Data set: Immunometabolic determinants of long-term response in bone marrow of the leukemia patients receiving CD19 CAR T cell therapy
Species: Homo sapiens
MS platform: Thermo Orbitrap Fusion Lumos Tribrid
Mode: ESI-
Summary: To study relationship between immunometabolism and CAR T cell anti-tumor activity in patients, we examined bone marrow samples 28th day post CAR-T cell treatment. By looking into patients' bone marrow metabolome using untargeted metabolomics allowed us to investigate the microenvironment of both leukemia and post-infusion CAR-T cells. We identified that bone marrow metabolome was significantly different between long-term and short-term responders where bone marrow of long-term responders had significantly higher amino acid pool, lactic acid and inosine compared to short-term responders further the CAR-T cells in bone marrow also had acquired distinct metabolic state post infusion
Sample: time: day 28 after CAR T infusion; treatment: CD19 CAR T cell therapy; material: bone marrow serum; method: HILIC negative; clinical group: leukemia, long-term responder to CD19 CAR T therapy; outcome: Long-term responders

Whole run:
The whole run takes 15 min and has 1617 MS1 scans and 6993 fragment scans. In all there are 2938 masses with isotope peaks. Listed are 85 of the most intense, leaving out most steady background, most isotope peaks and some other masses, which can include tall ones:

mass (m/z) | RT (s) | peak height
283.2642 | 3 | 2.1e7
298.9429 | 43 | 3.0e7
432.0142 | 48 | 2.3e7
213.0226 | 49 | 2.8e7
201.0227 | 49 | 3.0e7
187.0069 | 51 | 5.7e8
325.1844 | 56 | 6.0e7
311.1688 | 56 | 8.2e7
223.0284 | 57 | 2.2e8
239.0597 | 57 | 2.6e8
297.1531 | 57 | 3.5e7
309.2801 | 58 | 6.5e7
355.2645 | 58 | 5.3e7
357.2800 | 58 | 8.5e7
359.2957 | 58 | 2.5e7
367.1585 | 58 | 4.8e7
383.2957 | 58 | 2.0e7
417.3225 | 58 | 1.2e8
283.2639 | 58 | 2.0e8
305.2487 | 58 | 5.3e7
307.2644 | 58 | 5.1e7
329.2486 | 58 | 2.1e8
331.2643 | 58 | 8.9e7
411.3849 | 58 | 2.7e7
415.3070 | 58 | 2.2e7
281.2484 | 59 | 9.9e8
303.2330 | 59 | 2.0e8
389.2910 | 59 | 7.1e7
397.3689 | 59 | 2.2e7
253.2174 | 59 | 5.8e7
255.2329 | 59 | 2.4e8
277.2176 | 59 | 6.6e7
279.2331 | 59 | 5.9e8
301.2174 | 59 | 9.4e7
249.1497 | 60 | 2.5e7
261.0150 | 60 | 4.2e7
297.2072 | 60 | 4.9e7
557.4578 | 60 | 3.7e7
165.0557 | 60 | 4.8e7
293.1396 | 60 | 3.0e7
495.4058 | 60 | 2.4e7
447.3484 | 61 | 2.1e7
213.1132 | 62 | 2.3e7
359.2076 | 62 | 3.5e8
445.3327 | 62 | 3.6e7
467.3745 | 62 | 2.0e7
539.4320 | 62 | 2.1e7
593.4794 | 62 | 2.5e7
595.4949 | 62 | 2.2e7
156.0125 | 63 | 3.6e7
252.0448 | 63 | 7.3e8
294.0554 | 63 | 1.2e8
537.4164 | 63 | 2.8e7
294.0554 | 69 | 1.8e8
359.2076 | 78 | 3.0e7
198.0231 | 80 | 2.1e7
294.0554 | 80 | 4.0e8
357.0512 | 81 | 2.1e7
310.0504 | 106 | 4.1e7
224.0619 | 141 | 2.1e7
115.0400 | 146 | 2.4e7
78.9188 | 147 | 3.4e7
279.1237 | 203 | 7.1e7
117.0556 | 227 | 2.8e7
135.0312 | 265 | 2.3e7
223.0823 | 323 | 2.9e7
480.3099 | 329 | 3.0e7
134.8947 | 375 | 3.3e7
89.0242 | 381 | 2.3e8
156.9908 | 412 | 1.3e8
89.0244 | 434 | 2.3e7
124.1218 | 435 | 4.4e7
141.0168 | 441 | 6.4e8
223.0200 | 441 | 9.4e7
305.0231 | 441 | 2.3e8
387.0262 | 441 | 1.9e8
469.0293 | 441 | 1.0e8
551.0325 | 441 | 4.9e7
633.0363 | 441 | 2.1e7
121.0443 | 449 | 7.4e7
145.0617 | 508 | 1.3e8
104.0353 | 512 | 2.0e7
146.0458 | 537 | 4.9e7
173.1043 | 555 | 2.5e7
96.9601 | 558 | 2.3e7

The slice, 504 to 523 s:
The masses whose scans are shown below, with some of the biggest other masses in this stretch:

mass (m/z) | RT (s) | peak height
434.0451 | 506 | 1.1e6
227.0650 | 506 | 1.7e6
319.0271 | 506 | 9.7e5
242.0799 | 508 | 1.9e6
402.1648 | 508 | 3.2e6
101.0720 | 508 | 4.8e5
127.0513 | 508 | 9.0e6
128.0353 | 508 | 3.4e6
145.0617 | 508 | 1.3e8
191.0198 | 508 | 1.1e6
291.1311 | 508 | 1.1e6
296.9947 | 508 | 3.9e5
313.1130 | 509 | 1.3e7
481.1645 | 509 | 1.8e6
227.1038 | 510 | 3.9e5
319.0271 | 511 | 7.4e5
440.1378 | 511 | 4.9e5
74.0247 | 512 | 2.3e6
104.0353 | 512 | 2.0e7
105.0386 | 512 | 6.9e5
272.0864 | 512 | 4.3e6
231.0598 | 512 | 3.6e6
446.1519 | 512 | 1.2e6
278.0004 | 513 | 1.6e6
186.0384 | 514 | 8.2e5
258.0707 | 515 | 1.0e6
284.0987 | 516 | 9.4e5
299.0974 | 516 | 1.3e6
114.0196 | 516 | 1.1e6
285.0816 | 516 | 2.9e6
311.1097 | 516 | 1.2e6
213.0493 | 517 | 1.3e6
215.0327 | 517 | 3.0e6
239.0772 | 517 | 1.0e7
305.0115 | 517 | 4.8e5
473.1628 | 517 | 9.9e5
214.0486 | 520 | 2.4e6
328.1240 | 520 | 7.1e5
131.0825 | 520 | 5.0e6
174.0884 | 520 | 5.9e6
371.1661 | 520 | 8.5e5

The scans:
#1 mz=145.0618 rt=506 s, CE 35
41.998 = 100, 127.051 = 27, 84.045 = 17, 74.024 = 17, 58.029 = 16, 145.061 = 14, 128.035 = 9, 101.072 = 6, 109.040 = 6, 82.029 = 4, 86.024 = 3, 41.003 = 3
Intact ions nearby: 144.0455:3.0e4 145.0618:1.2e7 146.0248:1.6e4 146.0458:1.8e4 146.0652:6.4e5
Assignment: Putatively Glutamine (C5H10N2O3, [M-H]-): N=C(O)CCC(N)C(=O)O. Compound class: Organic acids and derivatives / Carboxylic acids and derivatives.
Peak assignments:
  m/z 41.998 CNO- (loss of C4H9NO2)
  m/z 58.029 C2H4NO- (loss of C3H5NO2)
  m/z 74.024 C2H4NO2- glycinate
  m/z 82.029 C4H4NO- (loss of CH5NO2)
  m/z 84.045 C4H6NO- (loss of CH3NO2)
  m/z 86.024 C3H4NO2- (loss of C2H5NO)
  m/z 101.072 C4H9N2O- (loss of CO2)
  m/z 109.040 C5H5N2O- (loss of 2 H2O)
  m/z 127.051 C5H7N2O2- (loss of H2O)
  m/z 128.035 C5H6NO3- (loss of NH3)
  m/z 145.061 precursor

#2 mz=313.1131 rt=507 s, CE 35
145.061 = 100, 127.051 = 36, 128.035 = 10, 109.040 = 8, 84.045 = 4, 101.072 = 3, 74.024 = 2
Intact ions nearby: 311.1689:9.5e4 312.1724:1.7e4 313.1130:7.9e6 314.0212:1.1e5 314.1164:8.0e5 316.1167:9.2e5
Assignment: Elutes with scan 1, and together they fit one molecule, C5H10N2O3, as [M-H]- there and [2M+Na-2H]- here. The ion is then C10H18N4NaO6-.
Peak assignments:
  m/z 84.045 C4H6NO-
  m/z 109.040 C5H5N2O-
  m/z 127.051 C5H7N2O2- (loss of C5H11N2NaO4)
  m/z 128.035 C5H6NO3- (loss of C5H12N3NaO3)
  m/z 145.061 C5H9N2O3- (loss of C5H9N2NaO3)

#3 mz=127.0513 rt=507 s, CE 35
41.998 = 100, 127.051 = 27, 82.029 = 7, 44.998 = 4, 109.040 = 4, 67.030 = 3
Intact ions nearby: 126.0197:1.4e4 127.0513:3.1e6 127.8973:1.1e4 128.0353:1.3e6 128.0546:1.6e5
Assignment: Appears at about the same time as scan 1, and together they fit one molecule, C5H10N2O3, as [M-H]- there and [M-H-H2O]- here. That would make the ion C5H7N2O2-.
Peak assignments:
  m/z 41.998 CNO- (loss of C4H7NO)
  m/z 82.029 C4H4NO- (loss of CH3NO)
  m/z 127.051 precursor

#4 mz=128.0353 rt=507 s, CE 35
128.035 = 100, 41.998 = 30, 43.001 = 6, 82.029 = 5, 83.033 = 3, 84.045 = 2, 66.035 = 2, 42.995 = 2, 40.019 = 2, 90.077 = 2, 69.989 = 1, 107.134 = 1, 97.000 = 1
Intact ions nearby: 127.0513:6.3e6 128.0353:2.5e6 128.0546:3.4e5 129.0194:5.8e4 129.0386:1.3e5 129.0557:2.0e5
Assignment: Ion formula C5H6NO3-; adduct and structure open. (p = 1.00).
Peak assignments:
  m/z 40.019 C2H2N- (loss of C3H4O3)
  m/z 41.998 CNO- (loss of C4H6O2)
  m/z 66.035 C4H4N- (loss of CH2O3)
  m/z 82.029 C4H4NO- (loss of CH2O2)
  m/z 84.045 C4H6NO- (loss of CO2)
  m/z 128.035 precursor

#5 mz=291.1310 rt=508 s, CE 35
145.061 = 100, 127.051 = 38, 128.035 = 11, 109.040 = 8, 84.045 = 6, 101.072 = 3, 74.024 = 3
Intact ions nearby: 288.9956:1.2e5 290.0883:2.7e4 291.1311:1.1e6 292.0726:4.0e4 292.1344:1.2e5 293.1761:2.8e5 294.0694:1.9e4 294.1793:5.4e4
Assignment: Comes out with scan 1, and together they fit one molecule, C5H10N2O3, as [M-H]- there and [2M-H]- here. So this ion is probably C10H19N4O6-.
Peak assignments:
  m/z 84.045 C4H6NO-
  m/z 109.040 C5H5N2O- (loss of C5H14N2O5)
  m/z 127.051 C5H7N2O2- (loss of C5H12N2O4)
  m/z 128.035 C5H6NO3- (loss of C5H13N3O3)
  m/z 145.061 C5H9N2O3- (loss of C5H10N2O3)

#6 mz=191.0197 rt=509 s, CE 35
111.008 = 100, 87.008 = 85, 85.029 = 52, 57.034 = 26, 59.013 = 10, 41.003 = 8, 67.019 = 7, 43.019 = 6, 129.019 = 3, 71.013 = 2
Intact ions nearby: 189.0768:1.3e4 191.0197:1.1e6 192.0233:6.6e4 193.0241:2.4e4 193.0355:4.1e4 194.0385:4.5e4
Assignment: [M-H]- of Citric acid (C6H8O7); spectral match. O=C(O)CC(O)(CC(=O)O)C(=O)O No standard was run, so an isomer is possible.
Peak assignments:
  m/z 41.003 C2HO- (loss of C4H6O6)
  m/z 43.019 C2H3O- (loss of C4H4O6)
  m/z 57.034 C3H5O- (loss of C3H2O6)
  m/z 59.013 C2H3O2- acetate or sugar cross-ring ion
  m/z 67.019 C4H3O- (loss of C2H4O6)
  m/z 85.029 C4H5O2- (loss of C2H2O5)
  m/z 87.008 C3H3O3- (loss of C3H4O4)
  m/z 111.008 C5H3O3- (loss of CH4O4)
  m/z 129.019 C5H5O4- (loss of CH2O3)

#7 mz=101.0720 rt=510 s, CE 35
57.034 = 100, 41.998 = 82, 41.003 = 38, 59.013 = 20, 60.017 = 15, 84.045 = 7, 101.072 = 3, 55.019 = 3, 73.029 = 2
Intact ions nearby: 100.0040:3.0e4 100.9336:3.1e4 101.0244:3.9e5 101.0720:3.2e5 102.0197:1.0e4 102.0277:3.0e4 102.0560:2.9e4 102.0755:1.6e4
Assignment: Likely formula C4H10N2O ([M-H]-, ion C4H9N2O-). (p = 0.97).
Peak assignments:
  m/z 41.003 C2HO- (loss of C2H8N2)
  m/z 41.998 CNO- (loss of C3H9N)
  m/z 57.034 C3H5O- (loss of CH4N2)
  m/z 84.045 C4H6NO- (loss of NH3)
  m/z 101.072 precursor

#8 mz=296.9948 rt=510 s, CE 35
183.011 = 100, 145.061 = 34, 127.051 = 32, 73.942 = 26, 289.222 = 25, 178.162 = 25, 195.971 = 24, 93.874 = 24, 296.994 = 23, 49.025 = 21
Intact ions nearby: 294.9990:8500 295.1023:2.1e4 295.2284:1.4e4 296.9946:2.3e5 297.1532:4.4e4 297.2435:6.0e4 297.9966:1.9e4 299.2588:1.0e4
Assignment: No confident formula. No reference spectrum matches.

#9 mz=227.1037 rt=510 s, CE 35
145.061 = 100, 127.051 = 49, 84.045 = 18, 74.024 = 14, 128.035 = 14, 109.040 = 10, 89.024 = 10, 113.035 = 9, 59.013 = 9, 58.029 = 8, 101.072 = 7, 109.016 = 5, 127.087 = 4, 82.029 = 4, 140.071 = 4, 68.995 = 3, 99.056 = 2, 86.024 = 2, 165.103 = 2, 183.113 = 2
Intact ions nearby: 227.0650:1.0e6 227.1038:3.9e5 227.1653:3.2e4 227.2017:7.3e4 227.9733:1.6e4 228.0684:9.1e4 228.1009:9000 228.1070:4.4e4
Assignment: Likely formula C10H16N2O4 ([M-H]-, ion C10H15N2O4-). (p = 0.99). Likely class: Carboxylic acids and derivatives.
Peak assignments:
  m/z 58.029 C2H4NO- (loss of C8H11NO3)
  m/z 59.013 C2H3O2- (loss of C8H12N2O2)
  m/z 74.024 C2H4NO2- (loss of C8H11NO2)
  m/z 84.045 C4H6NO- (loss of C6H9NO3)
  m/z 89.024 C3H5O3- (loss of C7H10N2O)
  m/z 101.072 C4H9N2O- (loss of C6H6O3)
  m/z 109.040 C5H5N2O- (loss of C5H10O3)
  m/z 113.035 C4H5N2O2- (loss of C6H10O2)
  m/z 127.051 C5H7N2O2- (loss of C5H8O2)
  m/z 127.087 C6H11N2O- (loss of C4H4O3)
  m/z 128.035 C5H6NO3- (loss of C5H9NO)
  m/z 145.061 C5H9N2O3- (loss of C5H6O)
Possible structures for C10H16N2O4 [M-H]- (probability):
  5-amino-5-oxo-2-(pent-2-enoylamino)pentanoic acid, CCC=CC(=O)NC(CCC(N)=O)C(=O)O (in silico) (0.09)
  5-amino-2-(3-methylbut-2-enoylamino)-5-oxopentanoic acid, CC(C)=CC(=O)NC(CCC(N)=O)C(=O)O (in silico) (0.07)
  other (0.84)

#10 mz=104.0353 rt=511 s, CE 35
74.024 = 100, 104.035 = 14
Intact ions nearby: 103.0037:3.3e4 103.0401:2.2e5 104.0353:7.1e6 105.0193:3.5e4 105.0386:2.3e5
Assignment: C3H7NO3, seen as [M-H]-; assigned to SERINE, NC(CO)C(=O)O. (p = 0.91). Likely class: Carboxylic acids and derivatives.
Peak assignments:
  m/z 74.024 C2H4NO2- glycinate
  m/z 104.035 precursor
Possible structures for C3H7NO3 [M-H]- (probability):
  SERINE, NC(CO)C(=O)O (0.91)
  other (0.09)

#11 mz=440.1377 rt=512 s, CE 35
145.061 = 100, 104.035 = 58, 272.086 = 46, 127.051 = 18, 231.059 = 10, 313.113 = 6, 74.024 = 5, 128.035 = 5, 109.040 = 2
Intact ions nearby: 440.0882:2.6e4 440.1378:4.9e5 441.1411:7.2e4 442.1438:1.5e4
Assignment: Low-mass fragments fit 145.061 C5H9N2O3-, 127.051 C5H7N2O2-, 104.035 C3H6NO3-. No confident formula. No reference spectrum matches.

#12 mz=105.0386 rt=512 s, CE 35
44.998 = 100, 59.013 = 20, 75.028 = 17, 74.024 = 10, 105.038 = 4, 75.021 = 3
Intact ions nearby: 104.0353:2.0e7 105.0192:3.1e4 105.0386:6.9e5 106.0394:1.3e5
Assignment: Likely formula C3H7NO3 ([M-H]-, ion C3H6NO3-). The selected precursor is its M+1 isotope peak. (p = 0.85)

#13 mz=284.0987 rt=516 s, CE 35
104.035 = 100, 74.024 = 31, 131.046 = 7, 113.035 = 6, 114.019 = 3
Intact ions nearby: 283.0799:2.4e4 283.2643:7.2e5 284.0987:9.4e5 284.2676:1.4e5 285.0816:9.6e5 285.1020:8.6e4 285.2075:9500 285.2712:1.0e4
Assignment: C9H18NO9- fits the precursor's mass; [M+HCOO]- of C8H17NO7. Structure not assigned.
Peak assignments:
  m/z 74.024 C2H4NO2-
  m/z 104.035 C3H6NO3- (loss of C6H12O6)

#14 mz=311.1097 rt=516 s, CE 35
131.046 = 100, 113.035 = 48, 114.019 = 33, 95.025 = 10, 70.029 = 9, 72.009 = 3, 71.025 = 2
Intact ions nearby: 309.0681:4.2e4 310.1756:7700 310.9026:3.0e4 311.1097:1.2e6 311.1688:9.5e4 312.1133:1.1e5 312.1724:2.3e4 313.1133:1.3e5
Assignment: Mass differences fit C6H12O6 to 131.046. Low-mass fragments fit 114.019 C4H4NO3-, 113.035 C4H5N2O2-, 95.025 C4H3N2O-, 70.029 C3H4NO-. No confident formula. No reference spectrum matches.

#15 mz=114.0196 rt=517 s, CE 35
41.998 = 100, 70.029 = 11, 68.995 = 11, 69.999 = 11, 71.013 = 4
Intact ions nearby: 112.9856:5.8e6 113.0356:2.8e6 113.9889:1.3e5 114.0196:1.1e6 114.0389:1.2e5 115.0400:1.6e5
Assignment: Ion formula C4H4NO3-; adduct and structure open. (p = 0.99).
Peak assignments:
  m/z 41.998 CNO- (loss of C3H4O2)
  m/z 70.029 C3H4NO- (loss of CO2)

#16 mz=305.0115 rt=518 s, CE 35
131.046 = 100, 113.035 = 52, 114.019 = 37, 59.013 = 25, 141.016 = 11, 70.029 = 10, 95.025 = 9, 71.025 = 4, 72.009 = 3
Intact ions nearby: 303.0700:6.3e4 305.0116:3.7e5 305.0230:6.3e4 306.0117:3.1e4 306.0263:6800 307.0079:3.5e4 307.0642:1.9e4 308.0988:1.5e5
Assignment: Low-mass fragments fit 114.019 C4H4NO3-, 95.025 C4H3N2O-, 70.029 C3H4NO-, 59.013 C2H3O2-. Tentative formulas, best first: C8H10N4O5PS-, score 0.24; C9H10ClN4O4S-, score 0.09. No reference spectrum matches.

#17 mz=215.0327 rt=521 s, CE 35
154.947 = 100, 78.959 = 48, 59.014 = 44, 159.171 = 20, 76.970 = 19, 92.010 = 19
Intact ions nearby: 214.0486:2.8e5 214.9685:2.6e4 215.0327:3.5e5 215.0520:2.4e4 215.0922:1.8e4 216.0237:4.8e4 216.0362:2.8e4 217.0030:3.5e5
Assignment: Best ion formula, uncertain: C5H12O7P-. Much of the strong signal is not assigned to this ion.

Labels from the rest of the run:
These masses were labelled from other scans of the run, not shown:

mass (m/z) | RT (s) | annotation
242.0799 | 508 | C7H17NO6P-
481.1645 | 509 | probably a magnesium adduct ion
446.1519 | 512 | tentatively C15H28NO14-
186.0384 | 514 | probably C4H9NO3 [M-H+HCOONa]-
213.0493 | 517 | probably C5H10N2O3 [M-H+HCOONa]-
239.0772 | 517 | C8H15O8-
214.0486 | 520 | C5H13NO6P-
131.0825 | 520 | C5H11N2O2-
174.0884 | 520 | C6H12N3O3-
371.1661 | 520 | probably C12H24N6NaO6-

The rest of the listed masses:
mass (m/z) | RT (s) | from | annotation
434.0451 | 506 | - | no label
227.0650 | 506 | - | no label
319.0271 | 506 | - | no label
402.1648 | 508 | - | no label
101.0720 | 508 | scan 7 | probably C4H10N2O [M-H]-
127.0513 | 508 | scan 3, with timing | probably [M-H-H2O]- of the molecule that gives 145.0617 (putatively Glutamine)
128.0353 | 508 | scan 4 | C5H6NO3-
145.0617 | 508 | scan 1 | putatively Glutamine, C5H10N2O3 [M-H]-
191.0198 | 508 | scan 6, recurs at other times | putatively Citric acid, C6H8O7 [M-H]- (perhaps background, or a peak's tail)
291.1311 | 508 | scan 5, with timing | probably [2M-H]- of the molecule that gives 145.0617 (putatively Glutamine)
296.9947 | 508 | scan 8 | no label
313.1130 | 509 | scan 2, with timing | probably [2M+Na-2H]- of the molecule that gives 145.0617 (putatively Glutamine)
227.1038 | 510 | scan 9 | probably C10H16N2O4 [M-H]-
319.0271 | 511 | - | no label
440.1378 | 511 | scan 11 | no label
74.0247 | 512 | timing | probably an in-source fragment of the molecule that gives 104.0353 (SERINE)
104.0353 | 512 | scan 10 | SERINE, C3H7NO3 [M-H]-
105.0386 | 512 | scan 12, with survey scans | probably an isotope peak of 104.0353
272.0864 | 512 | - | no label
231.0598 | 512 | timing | probably [2M+Na-2H]- of the molecule that gives 104.0353 (SERINE)
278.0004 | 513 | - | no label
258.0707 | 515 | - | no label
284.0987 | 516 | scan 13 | probably C8H17NO7 [M+HCOO]-
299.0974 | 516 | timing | probably [M+CH3COO]- of the molecule that gives 239.0772 (C8H16O8)
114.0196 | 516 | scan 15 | C4H4NO3-
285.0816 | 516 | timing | probably [M+HCOO]- of the molecule that gives 239.0772 (C8H16O8)
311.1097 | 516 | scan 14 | no label
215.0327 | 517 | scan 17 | tentatively C5H12O7P- (the spectrum may be mixed)
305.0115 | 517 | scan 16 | no label
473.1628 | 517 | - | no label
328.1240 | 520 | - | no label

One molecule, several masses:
- At 508 s, 4 masses probably come from one molecule, putatively Glutamine (C5H10N2O3): 145.0617 [M-H]-, 127.0513 [M-H-H2O]-, 291.1311 [2M-H]- and 313.1130 [2M+Na-2H]-.
- At 512 s, 3 masses probably come from one molecule, SERINE (C3H7NO3): 104.0353 [M-H]-, 231.0598 [2M+Na-2H]- and 74.0247 fragment.
- At 517 s, 3 masses probably come from one molecule, C8H16O8: 239.0772 [M-H]-, 285.0816 [M+HCOO]- and 299.0974 [M+CH3COO]-.